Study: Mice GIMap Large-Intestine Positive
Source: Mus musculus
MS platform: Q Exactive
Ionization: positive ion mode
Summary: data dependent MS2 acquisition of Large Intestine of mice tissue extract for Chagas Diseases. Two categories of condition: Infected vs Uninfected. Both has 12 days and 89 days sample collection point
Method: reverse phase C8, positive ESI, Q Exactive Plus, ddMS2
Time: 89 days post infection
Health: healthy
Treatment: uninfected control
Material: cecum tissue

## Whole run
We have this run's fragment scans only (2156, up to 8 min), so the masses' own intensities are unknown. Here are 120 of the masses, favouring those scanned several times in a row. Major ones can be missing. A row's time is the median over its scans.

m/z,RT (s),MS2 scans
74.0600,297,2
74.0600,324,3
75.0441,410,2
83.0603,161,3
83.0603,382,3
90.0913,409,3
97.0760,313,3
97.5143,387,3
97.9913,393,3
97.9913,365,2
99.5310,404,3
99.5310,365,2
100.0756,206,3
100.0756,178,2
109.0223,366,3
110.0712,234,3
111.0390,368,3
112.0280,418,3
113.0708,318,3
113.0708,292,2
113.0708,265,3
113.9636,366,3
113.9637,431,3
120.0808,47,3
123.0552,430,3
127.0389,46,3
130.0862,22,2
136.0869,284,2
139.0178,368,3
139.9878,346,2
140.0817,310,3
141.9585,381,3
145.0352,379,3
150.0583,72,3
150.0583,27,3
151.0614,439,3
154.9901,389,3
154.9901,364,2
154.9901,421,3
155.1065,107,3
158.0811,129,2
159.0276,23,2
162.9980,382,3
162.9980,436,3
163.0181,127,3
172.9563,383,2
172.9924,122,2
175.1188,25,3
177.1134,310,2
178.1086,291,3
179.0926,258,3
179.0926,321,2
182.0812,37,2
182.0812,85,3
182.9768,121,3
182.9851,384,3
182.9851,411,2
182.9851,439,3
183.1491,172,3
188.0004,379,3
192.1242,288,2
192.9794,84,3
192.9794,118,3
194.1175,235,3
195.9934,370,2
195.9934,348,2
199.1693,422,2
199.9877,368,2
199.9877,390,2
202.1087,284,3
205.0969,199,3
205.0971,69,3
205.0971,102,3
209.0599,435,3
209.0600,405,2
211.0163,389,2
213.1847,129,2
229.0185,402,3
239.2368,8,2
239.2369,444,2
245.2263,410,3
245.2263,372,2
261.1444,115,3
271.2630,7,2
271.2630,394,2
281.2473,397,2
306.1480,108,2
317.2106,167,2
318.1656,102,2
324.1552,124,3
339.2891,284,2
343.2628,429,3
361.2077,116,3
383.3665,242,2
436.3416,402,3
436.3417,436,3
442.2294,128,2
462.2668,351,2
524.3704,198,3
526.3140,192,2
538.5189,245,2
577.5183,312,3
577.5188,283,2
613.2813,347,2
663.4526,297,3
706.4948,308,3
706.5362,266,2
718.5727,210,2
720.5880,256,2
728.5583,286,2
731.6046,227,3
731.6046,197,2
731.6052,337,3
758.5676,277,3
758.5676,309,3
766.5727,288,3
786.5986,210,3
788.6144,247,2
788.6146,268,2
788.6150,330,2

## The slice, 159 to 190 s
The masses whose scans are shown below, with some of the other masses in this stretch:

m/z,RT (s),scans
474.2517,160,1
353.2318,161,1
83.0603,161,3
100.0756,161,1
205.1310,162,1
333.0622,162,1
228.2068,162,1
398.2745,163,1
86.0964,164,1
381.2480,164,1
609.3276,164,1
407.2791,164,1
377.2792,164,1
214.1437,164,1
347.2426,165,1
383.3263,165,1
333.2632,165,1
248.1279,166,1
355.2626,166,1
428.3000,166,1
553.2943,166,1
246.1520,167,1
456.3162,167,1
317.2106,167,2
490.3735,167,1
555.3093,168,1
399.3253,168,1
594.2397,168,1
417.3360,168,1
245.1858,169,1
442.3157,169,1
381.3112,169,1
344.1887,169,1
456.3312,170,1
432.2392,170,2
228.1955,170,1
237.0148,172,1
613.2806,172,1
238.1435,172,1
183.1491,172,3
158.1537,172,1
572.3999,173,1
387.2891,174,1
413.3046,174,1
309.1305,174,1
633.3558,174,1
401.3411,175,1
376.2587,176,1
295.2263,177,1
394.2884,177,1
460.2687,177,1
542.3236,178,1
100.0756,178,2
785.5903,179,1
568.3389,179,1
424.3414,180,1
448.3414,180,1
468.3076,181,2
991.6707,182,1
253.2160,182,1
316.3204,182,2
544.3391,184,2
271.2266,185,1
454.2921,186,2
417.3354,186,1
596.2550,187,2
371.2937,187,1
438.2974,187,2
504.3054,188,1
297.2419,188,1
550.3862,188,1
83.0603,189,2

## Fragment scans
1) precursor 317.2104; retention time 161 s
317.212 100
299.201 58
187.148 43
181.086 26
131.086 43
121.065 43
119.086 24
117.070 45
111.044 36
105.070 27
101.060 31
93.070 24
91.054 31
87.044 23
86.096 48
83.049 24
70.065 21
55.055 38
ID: Losses from the precursor: H2O to 299.201. Small ions: 131.086 C10H11+, 121.065 C8H9O+, 119.086 C9H11+, 117.070 C9H9+, 111.044 C6H7O2+, 105.070 C8H9+, 101.060 C5H9O2+, 93.070 C7H9+, 91.054 C7H7+, 87.044 C4H7O2+, 86.096 C5H12N+, 83.049 C5H7O+, 70.065 C4H8N+, 55.055 C4H7+. Often a marker: 91.054 (benzyl or tropylium), 86.096 (leucine or isoleucine immonium), 70.065 (proline immonium); isomers are possible. No formula scored well. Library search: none.

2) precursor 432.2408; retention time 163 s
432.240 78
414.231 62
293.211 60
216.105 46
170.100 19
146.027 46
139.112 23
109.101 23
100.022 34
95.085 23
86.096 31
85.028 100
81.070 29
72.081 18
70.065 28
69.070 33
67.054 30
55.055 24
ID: Tentative composition C21H38NO6S+. A better scan would help confirm this. (p = 0.71).
Peak formulas, by exact mass: 432.240 precursor; 414.231 C21H36NO5S+ (H2O lost); 293.211 C18H29O3+; 216.105 C10H18NO2S+; 170.100 C9H16NS+; 146.027 C5H8NO2S+; 139.112 C9H15O+; 109.101 C8H13+; 100.022 C4H6NS+; 95.085 C7H11+; 86.096 C5H12N+; 85.028 C4H5O2+; 81.070 C6H9+; 72.081 C4H10N+; 70.065 C4H8N+; 69.070 C5H9+; 67.054 C5H7+; 55.055 C4H7+

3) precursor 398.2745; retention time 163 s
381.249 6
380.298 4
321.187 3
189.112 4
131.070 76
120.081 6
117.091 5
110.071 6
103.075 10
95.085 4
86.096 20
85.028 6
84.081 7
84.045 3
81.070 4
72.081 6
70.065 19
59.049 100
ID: Composition C18H40NO8+; not identified further. A better scan would help confirm this. (p = 0.95).
Peak formulas, by exact mass: 381.249 C18H37O8+ (NH3 lost); 131.070 C6H11O3+; 117.091 C6H13O2+; 103.075 C5H11O2+; 85.028 C4H5O2+; 81.070 C6H9+; 59.049 C3H7O+

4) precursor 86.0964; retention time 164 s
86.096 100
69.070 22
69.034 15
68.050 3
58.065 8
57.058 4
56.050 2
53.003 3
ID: C5H12N+; most likely C5H11N as [M+H]+. No structure assigned. (p = 0.80).
Peak formulas, by exact mass: 86.096 precursor; 69.070 C5H9+ (NH3 lost); 58.065 C3H8N+ (C2H4 lost); 56.050 C3H6N+ (C2H6 lost)
Possible structures for C5H11N [M+H]+ (probability): pentan-2-imine, CCCC(C)=N 0.06; Piperidine, C1CCNCC1 0.06; something else 0.88

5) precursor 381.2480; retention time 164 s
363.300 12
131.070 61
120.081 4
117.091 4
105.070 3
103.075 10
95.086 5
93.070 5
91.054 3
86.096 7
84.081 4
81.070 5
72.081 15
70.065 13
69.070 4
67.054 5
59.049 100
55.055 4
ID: Small ions: 131.070 C6H11O3+, 103.075 C5H11O2+, 86.096 C5H12N+, 81.070 C6H9+, 72.081 C4H10N+, 70.065 C4H8N+, 67.054 C5H7+, 59.049 C3H7O+. No formula scored well. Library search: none.

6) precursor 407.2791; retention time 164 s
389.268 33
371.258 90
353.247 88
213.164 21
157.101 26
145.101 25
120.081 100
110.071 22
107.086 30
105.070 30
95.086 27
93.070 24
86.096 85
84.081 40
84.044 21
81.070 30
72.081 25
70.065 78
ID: Losses from the precursor: H2O to 389.268, 2 H2O to 371.258, 3 H2O to 353.247. Small ions: 157.101 C12H13+, 145.101 C11H13+, 120.081 C8H10N+, 110.071 C5H8N3+, 107.086 C8H11+, 105.070 C8H9+, 95.086 C7H11+, 93.070 C7H9+, 86.096 C5H12N+, 84.081 C5H10N+, 84.044 C4H6NO+, 81.070 C6H9+, 72.081 C4H10N+, 70.065 C4H8N+. Often a marker: 120.081 (phenylalanine immonium), 110.071 (histidine immonium), 86.096 (leucine or isoleucine immonium); isomers are possible. No formula scored well. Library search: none.

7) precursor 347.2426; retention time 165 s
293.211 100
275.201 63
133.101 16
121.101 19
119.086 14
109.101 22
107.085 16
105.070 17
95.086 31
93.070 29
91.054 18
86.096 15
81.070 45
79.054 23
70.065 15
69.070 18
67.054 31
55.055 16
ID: Losses from the precursor: 3 H2O to 293.211. Small ions: 133.101 C10H13+, 121.101 C9H13+, 119.086 C9H11+, 109.101 C8H13+, 107.085 C8H11+, 105.070 C8H9+, 95.086 C7H11+, 93.070 C7H9+, 91.054 C7H7+, 86.096 C5H12N+, 81.070 C6H9+, 79.054 C6H7+, 70.065 C4H8N+, 69.070 C5H9+, 67.054 C5H7+, 55.055 C4H7+. Often a marker: 91.054 (benzyl or tropylium); isomers are possible. No formula scored well. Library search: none.

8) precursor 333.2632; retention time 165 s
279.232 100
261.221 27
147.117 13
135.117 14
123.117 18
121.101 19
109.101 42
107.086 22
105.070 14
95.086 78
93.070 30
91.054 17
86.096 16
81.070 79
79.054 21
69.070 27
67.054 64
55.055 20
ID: Losses from the precursor: 3 H2O to 279.232. Small ions: 123.117 C9H15+, 121.101 C9H13+, 109.101 C8H13+, 107.086 C8H11+, 105.070 C8H9+, 95.086 C7H11+, 93.070 C7H9+, 91.054 C7H7+, 86.096 C5H12N+, 81.070 C6H9+, 79.054 C6H7+, 69.070 C5H9+, 67.054 C5H7+, 55.055 C4H7+. Often a marker: 91.054 (benzyl or tropylium), 86.096 (leucine or isoleucine immonium); isomers are possible. No formula scored well. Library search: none.

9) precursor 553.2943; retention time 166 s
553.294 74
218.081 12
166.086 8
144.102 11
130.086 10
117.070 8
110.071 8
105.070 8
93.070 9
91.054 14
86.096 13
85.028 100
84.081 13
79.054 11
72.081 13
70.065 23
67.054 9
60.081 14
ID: Tentative formulas, best first: C28H45N2O7S+, score 0.63. Under C28H45N2O7S+: assigned ions: 218.081 C12H12NO3+, 166.086 C9H12NO2+, 144.102 C7H14NO2+, 130.086 C6H12NO2+, 117.070 C9H9+, 105.070 C8H9+, 93.070 C7H9+, 91.054 C7H7+, 86.096 C5H12N+, 85.028 C4H5O2+, 84.081 C5H10N+, 79.054 C6H7+, 72.081 C4H10N+, 70.065 C4H8N+, 67.054 C5H7+, 60.081 C3H10N+. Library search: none.

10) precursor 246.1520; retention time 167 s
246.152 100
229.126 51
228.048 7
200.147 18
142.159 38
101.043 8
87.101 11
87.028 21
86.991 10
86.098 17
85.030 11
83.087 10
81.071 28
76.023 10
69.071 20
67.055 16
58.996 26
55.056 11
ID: [M+H]+ of C12H23NO2S; best candidate, uncertain: 2-octyl-1,3-thiazolidine-4-carboxylic acid, CCCCCCCCC1NC(C(=O)O)CS1.

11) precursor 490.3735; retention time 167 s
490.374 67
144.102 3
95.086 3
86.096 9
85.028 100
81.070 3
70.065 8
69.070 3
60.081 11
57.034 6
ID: Tentatively the lipid CAR 19:0;O3 (C26H51NO7, [M+H]+). (p = 0.72).
Peak formulas, by exact mass: 490.374 precursor; 86.096 C5H12N+; 85.028 C4H5O2+; 70.065 C4H8N+; 60.081 C3H10N+; 57.034 C3H5O+

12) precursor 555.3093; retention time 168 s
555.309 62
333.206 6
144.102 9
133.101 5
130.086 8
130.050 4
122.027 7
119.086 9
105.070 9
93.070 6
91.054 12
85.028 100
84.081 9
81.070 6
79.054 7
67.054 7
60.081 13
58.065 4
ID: Tentative formulas, best first: C28H47N2O7S+, score 0.57. Under C28H47N2O7S+: fragment formulas: 333.206 C20H29O4+, 144.102 C7H14NO2+, 133.101 C10H13+, 130.086 C6H12NO2+, 122.027 C3H8NO2S+, 119.086 C9H11+, 105.070 C8H9+, 93.070 C7H9+, 91.054 C7H7+, 85.028 C4H5O2+, 84.081 C5H10N+, 81.070 C6H9+, 79.054 C6H7+, 67.054 C5H7+, 60.081 C3H10N+, 58.065 C3H8N+. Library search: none.

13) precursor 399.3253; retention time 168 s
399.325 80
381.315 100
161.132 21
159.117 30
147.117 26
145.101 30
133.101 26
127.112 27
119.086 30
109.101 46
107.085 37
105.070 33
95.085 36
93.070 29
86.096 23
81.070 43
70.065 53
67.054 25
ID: Losses from the precursor: H2O to 381.315. Small ions: 161.132 C12H17+, 159.117 C12H15+, 147.117 C11H15+, 145.101 C11H13+, 133.101 C10H13+, 127.112 C8H15O+, 119.086 C9H11+, 109.101 C8H13+, 107.085 C8H11+, 105.070 C8H9+, 95.085 C7H11+, 93.070 C7H9+, 86.096 C5H12N+, 81.070 C6H9+, 70.065 C4H8N+, 67.054 C5H7+. Often a marker: 86.096 (leucine or isoleucine immonium), 70.065 (proline immonium); isomers are possible. No formula scored well. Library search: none.

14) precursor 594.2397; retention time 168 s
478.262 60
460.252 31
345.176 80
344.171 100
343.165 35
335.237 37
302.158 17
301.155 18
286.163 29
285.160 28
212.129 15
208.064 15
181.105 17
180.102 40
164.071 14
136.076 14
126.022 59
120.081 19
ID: C26H44NO10S2+; most likely C26H43NO10S2 as [M+H]+. No structure assigned. (p = 0.72).
Peak formulas, by exact mass: 345.176 C13H29O10+; 335.237 C24H31O+; 302.158 C18H24NOS+; 286.163 C18H24NS+; 212.129 C11H18NO3+; 208.064 C7H14NO4S+; 180.102 C10H14NO2+; 164.071 C9H10NO2+; 136.076 C8H10NO+; 126.022 C2H8NO3S+; 120.081 C8H10N+

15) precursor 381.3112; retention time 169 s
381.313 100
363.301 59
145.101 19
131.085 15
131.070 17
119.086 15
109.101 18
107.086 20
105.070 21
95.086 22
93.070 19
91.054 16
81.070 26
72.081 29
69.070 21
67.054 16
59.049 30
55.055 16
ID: Composition C22H41N2O3+; not identified further. A better scan would help confirm this. (p = 0.97).
Peak formulas, by exact mass: 381.313 precursor; 363.301 C22H39N2O2+ (H2O lost); 145.101 C11H13+; 131.085 C10H11+; 131.070 C6H11O3+; 119.086 C9H11+; 109.101 C8H13+; 107.086 C8H11+; 105.070 C8H9+; 95.086 C7H11+; 93.070 C7H9+; 91.054 C7H7+; 81.070 C6H9+; 72.081 C4H10N+; 69.070 C5H9+; 67.054 C5H7+; 59.049 C3H7O+; 55.055 C4H7+

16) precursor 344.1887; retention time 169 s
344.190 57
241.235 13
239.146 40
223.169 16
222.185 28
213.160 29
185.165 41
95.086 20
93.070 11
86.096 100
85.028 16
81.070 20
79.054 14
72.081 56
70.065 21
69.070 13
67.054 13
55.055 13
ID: Tentative composition C17H30NO4S+. A better scan would help confirm this. (p = 0.76).
Peak formulas, by exact mass: 344.190 precursor; 239.146 C14H23OS+; 223.169 C14H23O2+; 222.185 C14H24NO+; 95.086 C7H11+; 93.070 C7H9+; 86.096 C5H12N+; 85.028 C4H5O2+; 81.070 C6H9+; 79.054 C6H7+; 72.081 C4H10N+; 70.065 C4H8N+; 69.070 C5H9+; 67.054 C5H7+; 55.055 C4H7+

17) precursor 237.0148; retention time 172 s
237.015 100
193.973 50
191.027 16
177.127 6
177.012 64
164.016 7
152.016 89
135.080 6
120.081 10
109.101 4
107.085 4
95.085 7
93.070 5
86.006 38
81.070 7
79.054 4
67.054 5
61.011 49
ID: [M+H]+ of C10H8N2OS2; best candidate, uncertain: 2-(4,5-dihydro-1,3-thiazol-2-yl)-1,3-benzothiazol-6-ol, Oc1ccc2nc(C3=NCCS3)sc2c1. (p = 0.51). Likely class: Benzothiazoles.
Peak formulas, by exact mass: 237.015 precursor; 191.027 C9H7N2OS+ (CH2S lost); 177.012 C8H5N2OS+ (C2H4S lost); 164.016 C8H6NOS+ (C2H3NS lost); 152.016 C7H6NOS+ (C3H3NS lost); 86.006 C3H4NS+; 79.054 C6H7+; 61.011 C2H5S+
Possible structures for C10H8N2OS2 [M+H]+ (probability): 2-(4,5-dihydro-1,3-thiazol-2-yl)-1,3-benzothiazol-6-ol, Oc1ccc2nc(C3=NCCS3)sc2c1 0.51; 2-(4,5-dihydro-1,3-thiazol-2-yl)-1,2-benzothiazol-3-one, O=c1c2ccccc2sn1C1=NCCS1 0.04; 2-(4,5-dihydro-1,3-thiazol-2-yl)-1,3-benzothiazol-4-ol, Oc1cccc2sc(C3=NCCS3)nc12 0.04; something else 0.41

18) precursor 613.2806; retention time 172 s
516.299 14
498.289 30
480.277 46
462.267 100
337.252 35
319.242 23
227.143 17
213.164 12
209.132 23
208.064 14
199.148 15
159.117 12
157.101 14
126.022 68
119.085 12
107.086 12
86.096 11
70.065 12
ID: Composition C26H49N2O10S2+; not identified further. (p = 0.97). Likely class: Steroids and steroid derivatives.
Peak formulas, by exact mass: 516.299 C26H46NO7S+ (H3NO3S lost); 227.143 C16H19O+; 213.164 C16H21+; 208.064 C7H14NO4S+; 199.148 C15H19+; 159.117 C12H15+; 157.101 C12H13+; 126.022 C2H8NO3S+; 119.085 C9H11+; 107.086 C8H11+; 86.096 C5H12N+; 70.065 C4H8N+

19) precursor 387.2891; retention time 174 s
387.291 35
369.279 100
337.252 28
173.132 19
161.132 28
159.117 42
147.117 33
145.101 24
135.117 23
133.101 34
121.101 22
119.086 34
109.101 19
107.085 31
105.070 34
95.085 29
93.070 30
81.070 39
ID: [M+H-2H2O]+ of C25H42O5; probably COC(=O)CCC(C)C1CCC2C3C(O)C(O)C4CC(O)CCC4(C)C3CCC12C or a near isomer. (p = 0.83). Likely class: Steroids and steroid derivatives.
Peak formulas, by exact mass: 387.291 precursor; 369.279 C25H37O2+ (H2O lost); 337.252 C24H33O+; 173.132 C13H17+; 161.132 C12H17+; 159.117 C12H15+; 147.117 C11H15+; 145.101 C11H13+; 135.117 C10H15+; 133.101 C10H13+; 121.101 C9H13+; 119.086 C9H11+; 109.101 C8H13+; 107.085 C8H11+; 105.070 C8H9+; 95.085 C7H11+; 93.070 C7H9+; 81.070 C6H9+
Possible structures (probability): COC(=O)CCC(C)C1CCC2C3C(O)C(O)C4CC(O)CCC4(C)C3CCC12C as [M+H-2H2O]+ 0.23; COC(=O)CCC(C)C1CCC2C3C(O)CC4(O)CC(O)CCC4(C)C3CCC12C as [M+H-2H2O]+ 0.08; COC(=O)CCC(C)C1CCC2C3CC(=O)C4CC(O)CCC4(C)C3CCC12C as [M+H-H2O]+ 0.04; something else 0.65

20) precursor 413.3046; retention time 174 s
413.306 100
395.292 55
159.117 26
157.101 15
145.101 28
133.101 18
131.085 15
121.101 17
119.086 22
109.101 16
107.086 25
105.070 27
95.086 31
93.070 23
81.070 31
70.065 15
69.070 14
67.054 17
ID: Small ions: 159.117 C12H15+, 157.101 C12H13+, 145.101 C11H13+, 133.101 C10H13+, 131.085 C10H11+, 121.101 C9H13+, 119.086 C9H11+, 109.101 C8H13+, 107.086 C8H11+, 105.070 C8H9+, 95.086 C7H11+, 93.070 C7H9+, 81.070 C6H9+, 70.065 C4H8N+, 69.070 C5H9+, 67.054 C5H7+. Often a marker: 70.065 (proline immonium); isomers are possible. No formula scored well. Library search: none.

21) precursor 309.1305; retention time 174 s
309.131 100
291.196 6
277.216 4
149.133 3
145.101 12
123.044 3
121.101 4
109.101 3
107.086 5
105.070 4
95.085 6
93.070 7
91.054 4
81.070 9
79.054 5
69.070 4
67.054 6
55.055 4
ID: Small ions: 149.133 C11H17+, 145.101 C11H13+, 123.044 C7H7O2+, 121.101 C9H13+, 109.101 C8H13+, 107.086 C8H11+, 105.070 C8H9+, 95.085 C7H11+, 93.070 C7H9+, 91.054 C7H7+, 81.070 C6H9+, 79.054 C6H7+, 69.070 C5H9+, 67.054 C5H7+, 55.055 C4H7+. Often a marker: 91.054 (benzyl or tropylium); isomers are possible. No formula scored well. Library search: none.

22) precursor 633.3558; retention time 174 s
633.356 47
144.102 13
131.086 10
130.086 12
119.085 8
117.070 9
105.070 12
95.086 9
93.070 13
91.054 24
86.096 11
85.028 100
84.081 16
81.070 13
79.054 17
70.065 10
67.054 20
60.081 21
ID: Small ions: 144.102 C7H14NO2+, 131.086 C10H11+, 130.086 C6H12NO2+, 119.085 C9H11+, 117.070 C9H9+, 105.070 C8H9+, 95.086 C7H11+, 93.070 C7H9+, 91.054 C7H7+, 86.096 C5H12N+, 85.028 C4H5O2+, 84.081 C5H10N+, 81.070 C6H9+, 79.054 C6H7+, 70.065 C4H8N+, 67.054 C5H7+, 60.081 C3H10N+. Often a marker: 91.054 (benzyl or tropylium), 85.028 (the acylcarnitine marker), 84.081 (lysine or pipecolate immonium); isomers are possible. Tentative formulas, best first: C34H53N2O7S+, score 0.30. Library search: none.

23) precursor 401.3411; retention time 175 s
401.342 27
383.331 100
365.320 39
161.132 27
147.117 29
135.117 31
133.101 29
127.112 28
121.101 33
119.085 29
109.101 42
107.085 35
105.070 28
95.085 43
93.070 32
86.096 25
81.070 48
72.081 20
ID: Losses from the precursor: H2O to 383.331, 2 H2O to 365.320. Small ions: 161.132 C12H17+, 147.117 C11H15+, 135.117 C10H15+, 133.101 C10H13+, 127.112 C8H15O+, 121.101 C9H13+, 119.085 C9H11+, 109.101 C8H13+, 107.085 C8H11+, 105.070 C8H9+, 95.085 C7H11+, 93.070 C7H9+, 86.096 C5H12N+, 81.070 C6H9+, 72.081 C4H10N+. Often a marker: 86.096 (leucine or isoleucine immonium); isomers are possible. No formula scored well. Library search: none.

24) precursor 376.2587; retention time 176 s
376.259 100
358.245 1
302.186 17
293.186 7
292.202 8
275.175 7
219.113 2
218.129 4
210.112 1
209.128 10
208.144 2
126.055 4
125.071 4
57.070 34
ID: [M+H]+ of C21H33N3O3, probably CC(C)(C)C(=O)Nc1cc(NC(=O)C(C)(C)C)cc(NC(=O)C(C)(C)C)c1. (p = 0.75). Likely class: Benzene and substituted derivatives.
Peak formulas, by exact mass: 376.259 precursor; 302.186 C17H24N3O2+ (C4H10O lost); 293.186 C16H25N2O3+ (C5H9N lost); 292.202 C16H26N3O2+ from *Nc1cc(NC(=O)C(C)(C)C)cc(NC(=O)C(C)(C)C)c1; 275.175 C16H23N2O2+ from *c1cc(NC(=O)C(C)(C)C)cc(NC(=O)C(C)(C)C)c1; 219.113 C12H15N2O2+; 218.129 C12H16N3O+; 209.128 C11H17N2O2+; 208.144 C11H18N3O+; 126.055 C6H8NO2+; 125.071 C6H9N2O+; 57.070 C4H9+ from *C(C)(C)C
Possible structures for C21H33N3O3 [M+H]+ (probability): CC(C)(C)C(=O)Nc1cc(NC(=O)C(C)(C)C)cc(NC(=O)C(C)(C)C)c1 0.75; something else 0.25

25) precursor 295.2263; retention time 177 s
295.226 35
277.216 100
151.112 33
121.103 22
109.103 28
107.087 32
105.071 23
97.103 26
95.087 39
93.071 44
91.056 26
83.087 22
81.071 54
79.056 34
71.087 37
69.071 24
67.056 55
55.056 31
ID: Losses from the precursor: H2O to 277.216. Small ions: 151.112 C10H15O+. No formula scored well. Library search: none.

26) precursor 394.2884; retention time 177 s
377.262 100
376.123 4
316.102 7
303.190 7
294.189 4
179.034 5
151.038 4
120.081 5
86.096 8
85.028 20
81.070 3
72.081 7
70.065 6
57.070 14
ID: Tentative composition C21H37N4O3+. What was isolated is the M+1 isotope of that ion.

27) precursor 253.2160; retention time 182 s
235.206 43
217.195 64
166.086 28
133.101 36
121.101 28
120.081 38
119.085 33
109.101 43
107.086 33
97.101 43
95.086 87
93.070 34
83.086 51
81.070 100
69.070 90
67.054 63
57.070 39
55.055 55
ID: Losses from the precursor: H2O to 235.206, 2 H2O to 217.195. Small ions: 121.101 C9H13+, 109.101 C8H13+, 107.086 C8H11+, 97.101 C7H13+, 95.086 C7H11+, 93.070 C7H9+, 83.086 C6H11+, 81.070 C6H9+, 69.070 C5H9+, 67.054 C5H7+, 57.070 C4H9+, 55.055 C4H7+. No formula scored well. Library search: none.

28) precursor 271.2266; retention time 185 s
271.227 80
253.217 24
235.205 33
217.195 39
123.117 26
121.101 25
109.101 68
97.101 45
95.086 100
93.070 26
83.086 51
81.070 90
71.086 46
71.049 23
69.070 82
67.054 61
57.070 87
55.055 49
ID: Losses from the precursor: H2O to 253.217, 2 H2O to 235.205, 3 H2O to 217.195. Small ions: 123.117 C9H15+, 109.101 C8H13+, 97.101 C7H13+, 95.086 C7H11+, 83.086 C6H11+, 81.070 C6H9+, 71.086 C5H11+, 71.049 C4H7O+, 69.070 C5H9+, 67.054 C5H7+, 57.070 C4H9+, 55.055 C4H7+. No formula scored well. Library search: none.

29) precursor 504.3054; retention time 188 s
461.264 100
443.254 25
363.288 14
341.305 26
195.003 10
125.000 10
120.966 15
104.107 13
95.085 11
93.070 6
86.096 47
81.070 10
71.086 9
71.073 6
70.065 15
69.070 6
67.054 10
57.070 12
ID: Tentatively the lipid LPE 18:0 (C23H48NO7P, [M+Na]+). (p = 0.53).
Peak formulas, by exact mass: 461.264 C21H43NaO7P+ (C2H5N lost); 443.254 C21H41NaO6P+ (C2H7NO lost); 341.305 C21H41O3+; 195.003 C3H9NaO6P+; 104.107 C5H14NO+; 95.085 C7H11+; 93.070 C7H9+; 86.096 C5H12N+; 81.070 C6H9+; 71.086 C5H11+; 70.065 C4H8N+; 69.070 C5H9+; 67.054 C5H7+; 57.070 C4H9+

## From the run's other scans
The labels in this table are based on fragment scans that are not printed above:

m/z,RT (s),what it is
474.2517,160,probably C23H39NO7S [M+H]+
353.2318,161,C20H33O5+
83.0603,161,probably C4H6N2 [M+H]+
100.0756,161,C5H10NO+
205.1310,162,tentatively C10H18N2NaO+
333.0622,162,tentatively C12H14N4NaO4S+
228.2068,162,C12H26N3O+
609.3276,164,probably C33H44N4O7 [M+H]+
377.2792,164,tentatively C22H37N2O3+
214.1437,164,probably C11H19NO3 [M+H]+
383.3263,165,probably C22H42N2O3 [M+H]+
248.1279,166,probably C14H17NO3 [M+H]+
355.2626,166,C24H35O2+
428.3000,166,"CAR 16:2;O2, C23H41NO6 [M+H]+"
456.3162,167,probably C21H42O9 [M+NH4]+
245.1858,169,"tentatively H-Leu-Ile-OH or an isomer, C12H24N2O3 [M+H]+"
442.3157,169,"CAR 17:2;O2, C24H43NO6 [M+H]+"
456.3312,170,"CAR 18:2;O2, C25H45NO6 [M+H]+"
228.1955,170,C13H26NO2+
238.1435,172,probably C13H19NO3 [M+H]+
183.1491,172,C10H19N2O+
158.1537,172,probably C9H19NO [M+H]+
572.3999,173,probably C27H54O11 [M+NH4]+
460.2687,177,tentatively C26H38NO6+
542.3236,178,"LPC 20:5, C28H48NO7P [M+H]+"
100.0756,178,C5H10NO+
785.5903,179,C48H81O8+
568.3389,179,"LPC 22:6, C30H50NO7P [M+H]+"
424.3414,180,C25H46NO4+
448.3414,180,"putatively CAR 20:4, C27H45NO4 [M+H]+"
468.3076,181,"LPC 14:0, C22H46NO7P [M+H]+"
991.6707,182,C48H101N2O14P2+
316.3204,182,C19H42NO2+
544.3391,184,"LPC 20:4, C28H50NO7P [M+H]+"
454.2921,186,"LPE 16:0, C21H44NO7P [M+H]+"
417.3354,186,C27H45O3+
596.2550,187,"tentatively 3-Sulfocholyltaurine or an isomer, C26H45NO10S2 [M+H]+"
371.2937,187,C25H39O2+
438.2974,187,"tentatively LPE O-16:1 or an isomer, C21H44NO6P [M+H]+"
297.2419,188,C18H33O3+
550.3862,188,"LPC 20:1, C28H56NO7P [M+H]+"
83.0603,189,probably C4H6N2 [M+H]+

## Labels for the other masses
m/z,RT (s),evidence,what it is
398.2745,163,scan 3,probably C18H40NO8+
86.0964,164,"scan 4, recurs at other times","probably C5H11N [M+H]+ (perhaps background, or a peak's tail)"
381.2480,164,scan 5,no label
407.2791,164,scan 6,no label
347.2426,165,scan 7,no label
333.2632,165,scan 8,no label
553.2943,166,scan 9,no label
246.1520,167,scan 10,"tentatively 2-octyl-1,3-thiazolidine-4-carboxylic acid, C12H23NO2S [M+H]+"
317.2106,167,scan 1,no label
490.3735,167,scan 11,"tentatively CAR 19:0;O3, C26H51NO7 [M+H]+"
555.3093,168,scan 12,no label
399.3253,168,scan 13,no label
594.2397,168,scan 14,probably C26H43NO10S2 [M+H]+
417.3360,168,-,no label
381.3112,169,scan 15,probably C22H41N2O3+
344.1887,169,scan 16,tentatively C17H30NO4S+
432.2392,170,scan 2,tentatively C21H38NO6S+
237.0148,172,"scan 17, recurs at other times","tentatively 2-(4,5-dihydro-1,3-thiazol-2-yl)-1,3-benzothiazol-6-ol, C10H8N2OS2 [M+H]+ (perhaps background, or a peak's tail)"
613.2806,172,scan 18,C26H49N2O10S2+
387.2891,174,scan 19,"likely COC(=O)CCC(C)C1CCC2C3C(O)C(O)C4CC(O)CCC4(C)C3CCC12C or an isomer, C25H42O5 [M+H-2H2O]+"
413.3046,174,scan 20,no label
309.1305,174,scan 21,no label
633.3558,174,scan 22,no label
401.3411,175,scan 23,no label
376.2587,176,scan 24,"likely CC(C)(C)C(=O)Nc1cc(NC(=O)C(C)(C)C)cc(NC(=O)C(C)(C)C)c1, C21H33N3O3 [M+H]+, usually a lab contaminant"
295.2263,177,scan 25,no label
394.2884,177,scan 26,perhaps an isotope peak of C21H37N4O3+
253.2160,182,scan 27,no label
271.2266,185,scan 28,no label
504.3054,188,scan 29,"tentatively LPE 18:0, C23H48NO7P [M+Na]+"